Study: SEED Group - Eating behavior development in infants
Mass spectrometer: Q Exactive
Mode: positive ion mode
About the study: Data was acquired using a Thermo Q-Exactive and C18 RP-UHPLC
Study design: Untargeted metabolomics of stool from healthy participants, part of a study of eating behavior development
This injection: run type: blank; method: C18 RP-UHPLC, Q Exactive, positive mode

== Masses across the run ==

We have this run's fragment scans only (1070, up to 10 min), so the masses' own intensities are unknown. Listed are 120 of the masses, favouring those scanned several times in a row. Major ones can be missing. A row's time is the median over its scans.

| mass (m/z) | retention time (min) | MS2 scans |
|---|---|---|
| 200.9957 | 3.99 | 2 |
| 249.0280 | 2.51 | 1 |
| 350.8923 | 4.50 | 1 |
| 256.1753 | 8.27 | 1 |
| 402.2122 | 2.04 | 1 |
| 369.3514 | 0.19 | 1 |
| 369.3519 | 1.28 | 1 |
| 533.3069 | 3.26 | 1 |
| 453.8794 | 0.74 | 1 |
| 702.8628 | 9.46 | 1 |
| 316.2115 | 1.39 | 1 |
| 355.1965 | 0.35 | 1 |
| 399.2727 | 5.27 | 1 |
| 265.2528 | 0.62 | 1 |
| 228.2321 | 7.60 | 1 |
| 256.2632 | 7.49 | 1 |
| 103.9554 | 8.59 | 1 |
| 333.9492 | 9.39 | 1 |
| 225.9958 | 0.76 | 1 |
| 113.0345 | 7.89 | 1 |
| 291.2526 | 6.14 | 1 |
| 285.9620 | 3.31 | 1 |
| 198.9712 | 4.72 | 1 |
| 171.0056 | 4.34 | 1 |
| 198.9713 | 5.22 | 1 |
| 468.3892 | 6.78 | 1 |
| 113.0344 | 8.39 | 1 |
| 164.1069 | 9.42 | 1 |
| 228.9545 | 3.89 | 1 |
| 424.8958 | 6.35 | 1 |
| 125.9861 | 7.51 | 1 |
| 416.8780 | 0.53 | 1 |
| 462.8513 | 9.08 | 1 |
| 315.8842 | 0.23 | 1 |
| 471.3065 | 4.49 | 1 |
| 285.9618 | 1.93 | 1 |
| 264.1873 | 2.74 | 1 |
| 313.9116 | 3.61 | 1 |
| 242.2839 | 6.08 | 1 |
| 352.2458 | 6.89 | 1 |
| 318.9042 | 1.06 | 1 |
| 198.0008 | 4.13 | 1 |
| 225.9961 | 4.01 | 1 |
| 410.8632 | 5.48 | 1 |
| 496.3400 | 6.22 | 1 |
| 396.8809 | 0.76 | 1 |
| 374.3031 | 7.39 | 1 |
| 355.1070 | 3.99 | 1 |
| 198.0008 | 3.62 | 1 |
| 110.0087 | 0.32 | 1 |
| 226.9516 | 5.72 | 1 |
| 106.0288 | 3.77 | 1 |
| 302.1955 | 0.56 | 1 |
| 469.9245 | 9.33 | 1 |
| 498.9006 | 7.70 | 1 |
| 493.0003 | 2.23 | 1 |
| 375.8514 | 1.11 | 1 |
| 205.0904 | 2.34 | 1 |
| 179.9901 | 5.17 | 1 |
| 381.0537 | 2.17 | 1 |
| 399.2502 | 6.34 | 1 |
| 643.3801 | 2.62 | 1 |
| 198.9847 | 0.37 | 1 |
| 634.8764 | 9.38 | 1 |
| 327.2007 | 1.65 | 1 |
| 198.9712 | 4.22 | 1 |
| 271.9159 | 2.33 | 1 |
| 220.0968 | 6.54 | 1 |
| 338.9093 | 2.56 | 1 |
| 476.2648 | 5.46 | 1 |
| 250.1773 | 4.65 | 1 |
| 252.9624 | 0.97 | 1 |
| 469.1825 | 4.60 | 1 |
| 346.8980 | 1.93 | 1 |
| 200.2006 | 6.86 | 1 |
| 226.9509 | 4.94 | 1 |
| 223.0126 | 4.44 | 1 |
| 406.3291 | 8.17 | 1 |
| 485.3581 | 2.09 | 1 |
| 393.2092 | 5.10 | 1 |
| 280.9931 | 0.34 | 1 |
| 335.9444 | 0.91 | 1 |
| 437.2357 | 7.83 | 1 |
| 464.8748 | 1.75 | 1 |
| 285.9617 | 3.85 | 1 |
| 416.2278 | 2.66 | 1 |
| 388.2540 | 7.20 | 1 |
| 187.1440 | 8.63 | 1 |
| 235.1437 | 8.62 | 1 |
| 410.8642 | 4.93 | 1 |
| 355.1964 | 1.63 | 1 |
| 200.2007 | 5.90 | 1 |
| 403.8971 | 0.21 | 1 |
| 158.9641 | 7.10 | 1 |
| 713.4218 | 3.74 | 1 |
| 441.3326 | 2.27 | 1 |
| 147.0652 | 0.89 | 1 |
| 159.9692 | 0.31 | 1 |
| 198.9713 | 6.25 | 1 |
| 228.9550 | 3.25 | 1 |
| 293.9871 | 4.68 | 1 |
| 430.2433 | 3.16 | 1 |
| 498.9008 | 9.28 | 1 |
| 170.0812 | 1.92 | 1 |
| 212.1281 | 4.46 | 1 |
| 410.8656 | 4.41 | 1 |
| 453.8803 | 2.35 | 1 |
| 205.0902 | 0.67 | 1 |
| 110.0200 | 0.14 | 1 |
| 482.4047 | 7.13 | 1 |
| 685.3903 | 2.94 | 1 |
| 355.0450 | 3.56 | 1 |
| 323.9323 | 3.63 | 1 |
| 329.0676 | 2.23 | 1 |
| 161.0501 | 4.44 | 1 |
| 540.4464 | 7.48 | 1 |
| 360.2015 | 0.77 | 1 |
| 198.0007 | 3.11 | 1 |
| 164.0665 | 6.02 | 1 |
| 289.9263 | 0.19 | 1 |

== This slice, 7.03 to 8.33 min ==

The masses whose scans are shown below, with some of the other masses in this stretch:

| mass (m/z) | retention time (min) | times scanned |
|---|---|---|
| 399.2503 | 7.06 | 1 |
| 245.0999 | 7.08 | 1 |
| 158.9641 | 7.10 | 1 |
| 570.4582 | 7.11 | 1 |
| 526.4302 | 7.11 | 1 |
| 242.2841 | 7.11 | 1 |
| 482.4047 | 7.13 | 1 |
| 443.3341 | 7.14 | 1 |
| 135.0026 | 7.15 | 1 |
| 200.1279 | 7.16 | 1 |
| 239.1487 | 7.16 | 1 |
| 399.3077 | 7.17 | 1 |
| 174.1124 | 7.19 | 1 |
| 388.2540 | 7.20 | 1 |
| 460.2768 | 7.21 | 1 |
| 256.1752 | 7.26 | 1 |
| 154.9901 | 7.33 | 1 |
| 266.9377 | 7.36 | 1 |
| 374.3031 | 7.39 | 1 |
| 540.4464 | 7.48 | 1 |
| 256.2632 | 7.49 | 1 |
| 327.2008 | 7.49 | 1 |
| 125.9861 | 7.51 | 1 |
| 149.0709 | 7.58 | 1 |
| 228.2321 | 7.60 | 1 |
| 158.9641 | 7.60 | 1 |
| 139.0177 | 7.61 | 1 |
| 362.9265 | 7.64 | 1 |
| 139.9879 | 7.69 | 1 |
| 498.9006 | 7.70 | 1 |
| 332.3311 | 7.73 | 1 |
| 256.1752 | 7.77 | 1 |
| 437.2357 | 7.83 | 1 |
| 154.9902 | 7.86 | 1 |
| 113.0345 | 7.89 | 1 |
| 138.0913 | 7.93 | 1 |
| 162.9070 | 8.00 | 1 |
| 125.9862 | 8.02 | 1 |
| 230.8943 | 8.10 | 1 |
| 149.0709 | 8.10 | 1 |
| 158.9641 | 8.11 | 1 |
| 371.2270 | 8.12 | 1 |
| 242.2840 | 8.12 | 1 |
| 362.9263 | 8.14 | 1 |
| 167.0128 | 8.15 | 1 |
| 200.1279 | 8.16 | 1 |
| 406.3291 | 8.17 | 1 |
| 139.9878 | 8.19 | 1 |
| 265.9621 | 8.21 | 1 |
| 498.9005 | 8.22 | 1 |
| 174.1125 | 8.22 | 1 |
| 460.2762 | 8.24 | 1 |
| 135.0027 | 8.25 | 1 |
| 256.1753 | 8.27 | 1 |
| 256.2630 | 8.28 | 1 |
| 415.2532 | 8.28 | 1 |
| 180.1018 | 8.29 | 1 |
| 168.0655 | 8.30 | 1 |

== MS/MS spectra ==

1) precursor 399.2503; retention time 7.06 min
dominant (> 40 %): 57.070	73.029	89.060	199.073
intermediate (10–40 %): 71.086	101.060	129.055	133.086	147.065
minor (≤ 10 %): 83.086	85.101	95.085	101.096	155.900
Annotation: Likely Tri(butoxyethyl)phosphate, CCCCOCCOP(=O)(OCCOCCCC)OCCOCCCC (C18H39O7P, [M+H]+). Confidence 0.71.
Chance of each structure for C18H39O7P [M+H]+: Tri(butoxyethyl)phosphate, CCCCOCCOP(=O)(OCCOCCCC)OCCOCCCC (0.71); none of these (0.29)
Assigned peaks: 57.070: C4H9+ (piece *CCCC); 71.086: C5H11+; 73.029: C3H5O2+; 83.086: C6H11+; 85.101: C6H13+; 89.060: C4H9O2+; 95.085: C7H11+; 101.060: C5H9O2+; 101.096: C6H13O+ (piece *CCOCCCC); 129.055: C6H9O3+; 133.086: C6H13O3+; 147.065: C6H11O4+; 199.073: C6H16O5P+

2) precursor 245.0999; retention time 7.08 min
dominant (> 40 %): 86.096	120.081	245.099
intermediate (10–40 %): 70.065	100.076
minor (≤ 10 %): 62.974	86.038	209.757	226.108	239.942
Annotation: By mass alone: 120.081 C8H10N+, 86.096 C5H12N+, 70.065 C4H8N+. Often a marker: 120.081 (phenylalanine immonium), 86.096 (leucine or isoleucine immonium), 70.065 (proline immonium); isomers are possible.

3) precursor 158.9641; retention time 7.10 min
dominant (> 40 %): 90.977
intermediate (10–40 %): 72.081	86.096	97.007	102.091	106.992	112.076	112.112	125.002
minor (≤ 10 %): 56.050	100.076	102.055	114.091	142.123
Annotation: Not annotated.

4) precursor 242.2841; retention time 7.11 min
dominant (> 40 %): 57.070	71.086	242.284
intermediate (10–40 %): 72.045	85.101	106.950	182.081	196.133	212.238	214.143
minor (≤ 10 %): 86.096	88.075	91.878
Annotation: The ion is C16H36N+. A better scan would help confirm this. Confidence 0.97.
Assigned peaks: 57.070: C4H9+; 71.086: C5H11+; 85.101: C6H13+; 86.096: C5H12N+; 212.238: C14H30N+ (C2H6 lost); 242.284: precursor

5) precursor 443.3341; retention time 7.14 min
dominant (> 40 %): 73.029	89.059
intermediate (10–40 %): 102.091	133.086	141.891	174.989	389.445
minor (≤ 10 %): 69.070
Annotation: By mass alone: 133.086 C6H13O3+, 89.059 C4H9O2+, 73.029 C3H5O2+, 69.070 C5H9+. Often a marker: 133.086 (polyethylene glycol unit), 89.059 (polyethylene glycol unit); isomers are possible.

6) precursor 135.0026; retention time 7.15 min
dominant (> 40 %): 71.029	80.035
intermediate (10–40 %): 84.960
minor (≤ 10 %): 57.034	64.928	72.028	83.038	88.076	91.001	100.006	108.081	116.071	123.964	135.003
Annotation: No confident match or formula.

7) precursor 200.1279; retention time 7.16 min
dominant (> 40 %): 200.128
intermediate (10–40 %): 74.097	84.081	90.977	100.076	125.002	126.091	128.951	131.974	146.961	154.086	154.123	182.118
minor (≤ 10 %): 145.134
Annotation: The ion is C10H18NO3+. Confidence 0.99.
Assigned peaks: 74.097: C4H12N+; 84.081: C5H10N+; 100.076: C5H10NO+; 126.091: C7H12NO+ (C3H6O2 lost); 154.086: C8H12NO2+ (C2H6O lost); 154.123: C9H16NO+ (CH2O2 lost); 182.118: C10H16NO2+ (H2O lost); 200.128: precursor

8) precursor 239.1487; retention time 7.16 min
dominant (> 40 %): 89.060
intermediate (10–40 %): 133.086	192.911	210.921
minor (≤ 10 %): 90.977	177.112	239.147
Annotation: Likely pentaethylene glycol, OCCOCCOCCOCCOCCO (C10H22O6, [M+H]+). Confidence 0.86.
Chance of each structure for C10H22O6 [M+H]+: pentaethylene glycol, OCCOCCOCCOCCOCCO (0.86); none of these (0.14)
Assigned peaks: 89.060: C4H9O2+ (piece *CCOCCO); 133.086: C6H13O3+ (piece *CCOCCOCCO); 239.147: precursor

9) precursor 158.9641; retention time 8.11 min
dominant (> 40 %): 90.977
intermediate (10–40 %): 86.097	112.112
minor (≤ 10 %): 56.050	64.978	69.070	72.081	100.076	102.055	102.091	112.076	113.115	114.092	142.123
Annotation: Unknown.

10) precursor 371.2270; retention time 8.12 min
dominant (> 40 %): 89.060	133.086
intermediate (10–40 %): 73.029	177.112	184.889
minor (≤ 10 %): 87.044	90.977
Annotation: Likely Octaethylene glycol, OCCOCCOCCOCCOCCOCCOCCOCCO (C16H34O9, [M+H]+). Confidence 0.89. Likely class: Organooxygen compounds.
Chance of each structure for C16H34O9 [M+H]+: Octaethylene glycol, OCCOCCOCCOCCOCCOCCOCCOCCO (0.89); none of these (0.11)
Assigned peaks: 73.029: C3H5O2+; 89.060: C4H9O2+ (piece *CCOCCO); 133.086: C6H13O3+ (piece *CCOCCOCCO); 177.112: C8H17O4+ (piece *CCOCCOCCOCCO)

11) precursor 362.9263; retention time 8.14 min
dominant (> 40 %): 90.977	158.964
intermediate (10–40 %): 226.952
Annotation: Reads as salt cluster ion. Confidence 0.94.

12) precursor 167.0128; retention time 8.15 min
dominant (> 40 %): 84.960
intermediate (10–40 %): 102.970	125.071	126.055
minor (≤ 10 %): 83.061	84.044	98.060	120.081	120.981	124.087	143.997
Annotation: Reads as calcium adduct ion (CaC5H7N2O2+). Confidence 0.65.

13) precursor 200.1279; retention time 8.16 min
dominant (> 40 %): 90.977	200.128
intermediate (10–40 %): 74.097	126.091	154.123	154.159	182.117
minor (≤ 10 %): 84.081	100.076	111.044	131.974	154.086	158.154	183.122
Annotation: The ion is C10H18NO3+. Confidence 0.99.
Assigned peaks: 74.097: C4H12N+; 84.081: C5H10N+; 100.076: C5H10NO+; 111.044: C6H7O2+ (C4H11NO lost); 126.091: C7H12NO+ (C3H6O2 lost); 154.086: C8H12NO2+ (C2H6O lost); 154.123: C9H16NO+ (CH2O2 lost); 182.117: C10H16NO2+ (H2O lost); 200.128: precursor

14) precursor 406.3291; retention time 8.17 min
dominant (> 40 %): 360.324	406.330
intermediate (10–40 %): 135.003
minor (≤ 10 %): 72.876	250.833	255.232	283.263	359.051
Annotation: Best ion formula, uncertain: C23H45NNaO3+. A better scan would help confirm this. Confidence 0.72.
Chance of each structure for C23H45NO3 [M+Na]+: 11-(dodecanoylamino)undecanoic acid, CCCCCCCCCCCC(=O)NCCCCCCCCCCC(=O)O (0.12); none of these (0.88)
Assigned peaks: 255.232: C16H31O2+; 283.263: C18H35O2+; 360.324: C22H43NNaO+ (CH2O2 lost); 406.330: precursor

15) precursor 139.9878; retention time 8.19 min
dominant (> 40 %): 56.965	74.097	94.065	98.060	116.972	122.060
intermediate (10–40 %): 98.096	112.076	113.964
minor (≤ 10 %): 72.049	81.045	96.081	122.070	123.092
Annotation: Reads as inorganic or metal-containing ion. A better scan would help confirm this. Confidence 0.78.

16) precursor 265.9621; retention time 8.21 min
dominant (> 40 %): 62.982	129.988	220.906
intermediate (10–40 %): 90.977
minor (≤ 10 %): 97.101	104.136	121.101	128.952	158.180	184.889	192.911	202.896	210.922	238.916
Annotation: Reads as inorganic or metal-containing ion. Confidence 0.80.

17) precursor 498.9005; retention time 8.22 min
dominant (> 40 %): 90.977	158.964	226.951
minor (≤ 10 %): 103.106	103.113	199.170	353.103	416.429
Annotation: Reads as salt cluster ion. Confidence 0.96.

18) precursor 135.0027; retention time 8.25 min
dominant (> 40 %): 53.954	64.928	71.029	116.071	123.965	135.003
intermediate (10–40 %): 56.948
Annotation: Reads as inorganic or metal-containing ion. Confidence 0.80.

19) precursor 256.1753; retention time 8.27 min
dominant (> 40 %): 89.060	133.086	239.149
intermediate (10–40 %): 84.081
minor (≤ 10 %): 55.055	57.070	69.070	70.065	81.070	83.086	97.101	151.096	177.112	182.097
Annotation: [M+NH4]+ of C10H22O6; probably pentaethylene glycol, OCCOCCOCCOCCOCCO or a near isomer. Confidence 0.72.
Chance of each structure for C10H22O6 [M+NH4]+: pentaethylene glycol, OCCOCCOCCOCCOCCO (0.44); none of these (0.56)
Assigned peaks: 55.055: C4H7+; 57.070: C4H9+; 69.070: C5H9+; 81.070: C6H9+; 83.086: C6H11+; 89.060: C4H9O2+; 97.101: C7H13+; 133.086: C6H13O3+; 151.096: C6H15O4+; 177.112: C8H17O4+; 239.149: C10H23O6+ (NH3 lost)

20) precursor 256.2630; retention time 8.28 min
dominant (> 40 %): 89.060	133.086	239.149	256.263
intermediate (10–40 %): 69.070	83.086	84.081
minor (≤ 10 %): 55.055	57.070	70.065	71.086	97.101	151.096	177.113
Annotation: Best ion formula, uncertain: C16H34NO+. A better scan would help confirm this. Some main peaks are unassigned, so the spectrum may be mixed.

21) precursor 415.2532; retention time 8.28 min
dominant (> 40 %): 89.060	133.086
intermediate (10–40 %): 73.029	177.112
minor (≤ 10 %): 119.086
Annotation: Tentatively Nonaethylene glycol, OCCOCCOCCOCCOCCOCCOCCOCCOCCO (C18H38O10, [M+H]+). Confidence 0.54.
Chance of each structure for C18H38O10 [M+H]+: Nonaethylene glycol, OCCOCCOCCOCCOCCOCCOCCOCCOCCO (0.54); none of these (0.46)
Assigned peaks: 73.029: C3H5O2+; 89.060: C4H9O2+; 133.086: C6H13O3+; 177.112: C8H17O4+

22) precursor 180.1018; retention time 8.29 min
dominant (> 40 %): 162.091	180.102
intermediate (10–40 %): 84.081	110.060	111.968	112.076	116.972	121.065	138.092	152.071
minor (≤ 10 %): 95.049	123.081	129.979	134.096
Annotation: Ion C10H14NO2+, likely [M+H]+ of C10H13NO2; structure open. Confidence 0.79.
Assigned peaks: 84.081: C5H10N+ (C5H4O2 lost); 95.049: C6H7O+ (C4H7NO lost); 110.060: C6H8NO+ (C4H6O lost); 112.076: C6H10NO+ (C4H4O lost); 121.065: C8H9O+ (C2H5NO lost); 123.081: C8H11O+ (C2H3NO lost); 134.096: C9H12N+ (CH2O2 lost); 138.092: C8H12NO+ (C2H2O lost); 152.071: C8H10NO2+ (C2H4 lost); 162.091: C10H12NO+ (H2O lost); 180.102: precursor

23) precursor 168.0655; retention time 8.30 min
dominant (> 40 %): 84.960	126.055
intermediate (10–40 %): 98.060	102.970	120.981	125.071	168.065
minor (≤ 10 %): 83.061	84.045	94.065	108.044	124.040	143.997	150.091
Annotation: The ion is C8H10NO3+.

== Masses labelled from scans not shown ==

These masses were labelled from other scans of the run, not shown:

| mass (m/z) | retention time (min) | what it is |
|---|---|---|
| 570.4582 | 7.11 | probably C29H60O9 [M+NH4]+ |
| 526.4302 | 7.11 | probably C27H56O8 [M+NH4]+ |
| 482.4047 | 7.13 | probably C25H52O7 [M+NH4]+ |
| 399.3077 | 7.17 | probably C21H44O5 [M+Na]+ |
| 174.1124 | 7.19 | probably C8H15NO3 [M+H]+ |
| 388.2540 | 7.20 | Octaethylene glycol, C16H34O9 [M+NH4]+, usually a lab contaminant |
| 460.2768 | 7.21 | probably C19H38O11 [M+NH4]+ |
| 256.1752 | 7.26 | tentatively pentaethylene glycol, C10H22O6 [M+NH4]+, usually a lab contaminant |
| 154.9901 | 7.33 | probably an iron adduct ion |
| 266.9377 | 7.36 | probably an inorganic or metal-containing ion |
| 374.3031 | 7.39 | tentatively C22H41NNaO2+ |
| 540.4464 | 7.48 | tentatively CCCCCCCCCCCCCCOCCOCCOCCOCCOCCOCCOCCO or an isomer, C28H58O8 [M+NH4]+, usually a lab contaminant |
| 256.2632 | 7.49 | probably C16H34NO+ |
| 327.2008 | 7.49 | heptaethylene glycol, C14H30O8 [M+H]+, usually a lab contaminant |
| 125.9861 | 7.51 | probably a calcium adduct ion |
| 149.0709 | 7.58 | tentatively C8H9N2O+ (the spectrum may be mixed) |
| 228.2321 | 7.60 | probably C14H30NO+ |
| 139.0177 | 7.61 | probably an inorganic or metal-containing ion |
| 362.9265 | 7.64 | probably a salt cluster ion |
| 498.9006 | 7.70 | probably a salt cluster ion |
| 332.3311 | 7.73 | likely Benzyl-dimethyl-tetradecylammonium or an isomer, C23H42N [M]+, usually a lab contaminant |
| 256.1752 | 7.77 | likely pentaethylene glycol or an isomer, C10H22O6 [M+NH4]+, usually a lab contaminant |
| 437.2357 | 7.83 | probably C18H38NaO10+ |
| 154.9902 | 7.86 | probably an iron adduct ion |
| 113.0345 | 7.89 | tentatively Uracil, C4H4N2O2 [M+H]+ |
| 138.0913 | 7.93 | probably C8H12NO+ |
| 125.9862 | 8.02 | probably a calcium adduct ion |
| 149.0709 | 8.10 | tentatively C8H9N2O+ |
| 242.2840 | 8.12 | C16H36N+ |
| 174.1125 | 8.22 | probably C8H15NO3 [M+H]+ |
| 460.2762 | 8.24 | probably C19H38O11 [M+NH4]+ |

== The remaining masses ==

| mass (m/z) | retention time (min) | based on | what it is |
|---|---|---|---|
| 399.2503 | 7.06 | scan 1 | likely Tri(butoxyethyl)phosphate, C18H39O7P [M+H]+, usually a lab contaminant |
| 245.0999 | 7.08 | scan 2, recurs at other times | unknown (perhaps background, or a peak's tail) |
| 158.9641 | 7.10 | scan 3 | unknown |
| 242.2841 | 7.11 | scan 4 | probably C16H36N+ |
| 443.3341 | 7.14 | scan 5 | unknown |
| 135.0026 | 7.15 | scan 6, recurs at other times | unknown (perhaps background, or a peak's tail) |
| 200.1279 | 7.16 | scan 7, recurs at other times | C10H18NO3+ (perhaps background, or a peak's tail) |
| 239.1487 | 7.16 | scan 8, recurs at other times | likely pentaethylene glycol, C10H22O6 [M+H]+, usually a lab contaminant (perhaps background, or a peak's tail) |
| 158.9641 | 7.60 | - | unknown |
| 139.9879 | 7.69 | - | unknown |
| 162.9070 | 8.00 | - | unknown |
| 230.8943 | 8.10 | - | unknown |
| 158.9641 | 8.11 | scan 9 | unknown |
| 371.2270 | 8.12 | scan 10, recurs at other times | likely Octaethylene glycol, C16H34O9 [M+H]+, usually a lab contaminant (perhaps background, or a peak's tail) |
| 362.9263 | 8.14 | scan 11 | probably a salt cluster ion |
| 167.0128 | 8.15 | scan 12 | probably a calcium adduct ion |
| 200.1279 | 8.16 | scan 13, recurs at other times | C10H18NO3+ (perhaps background, or a peak's tail) |
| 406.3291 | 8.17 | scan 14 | tentatively C23H45NNaO3+ |
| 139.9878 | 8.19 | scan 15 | probably an inorganic or metal-containing ion |
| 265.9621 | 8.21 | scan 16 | probably an inorganic or metal-containing ion |
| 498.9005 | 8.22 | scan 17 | probably a salt cluster ion |
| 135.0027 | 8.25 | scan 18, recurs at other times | probably an inorganic or metal-containing ion (perhaps background, or a peak's tail) |
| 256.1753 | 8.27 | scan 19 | likely pentaethylene glycol or an isomer, C10H22O6 [M+NH4]+, usually a lab contaminant |
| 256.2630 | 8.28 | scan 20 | tentatively C16H34NO+ (the spectrum may be mixed) |
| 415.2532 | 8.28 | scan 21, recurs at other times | tentatively Nonaethylene glycol, C18H38O10 [M+H]+, usually a lab contaminant (perhaps background, or a peak's tail) |
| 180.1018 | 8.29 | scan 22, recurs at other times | probably C10H13NO2 [M+H]+ (perhaps background, or a peak's tail) |
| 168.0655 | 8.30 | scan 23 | probably C8H10NO3+ |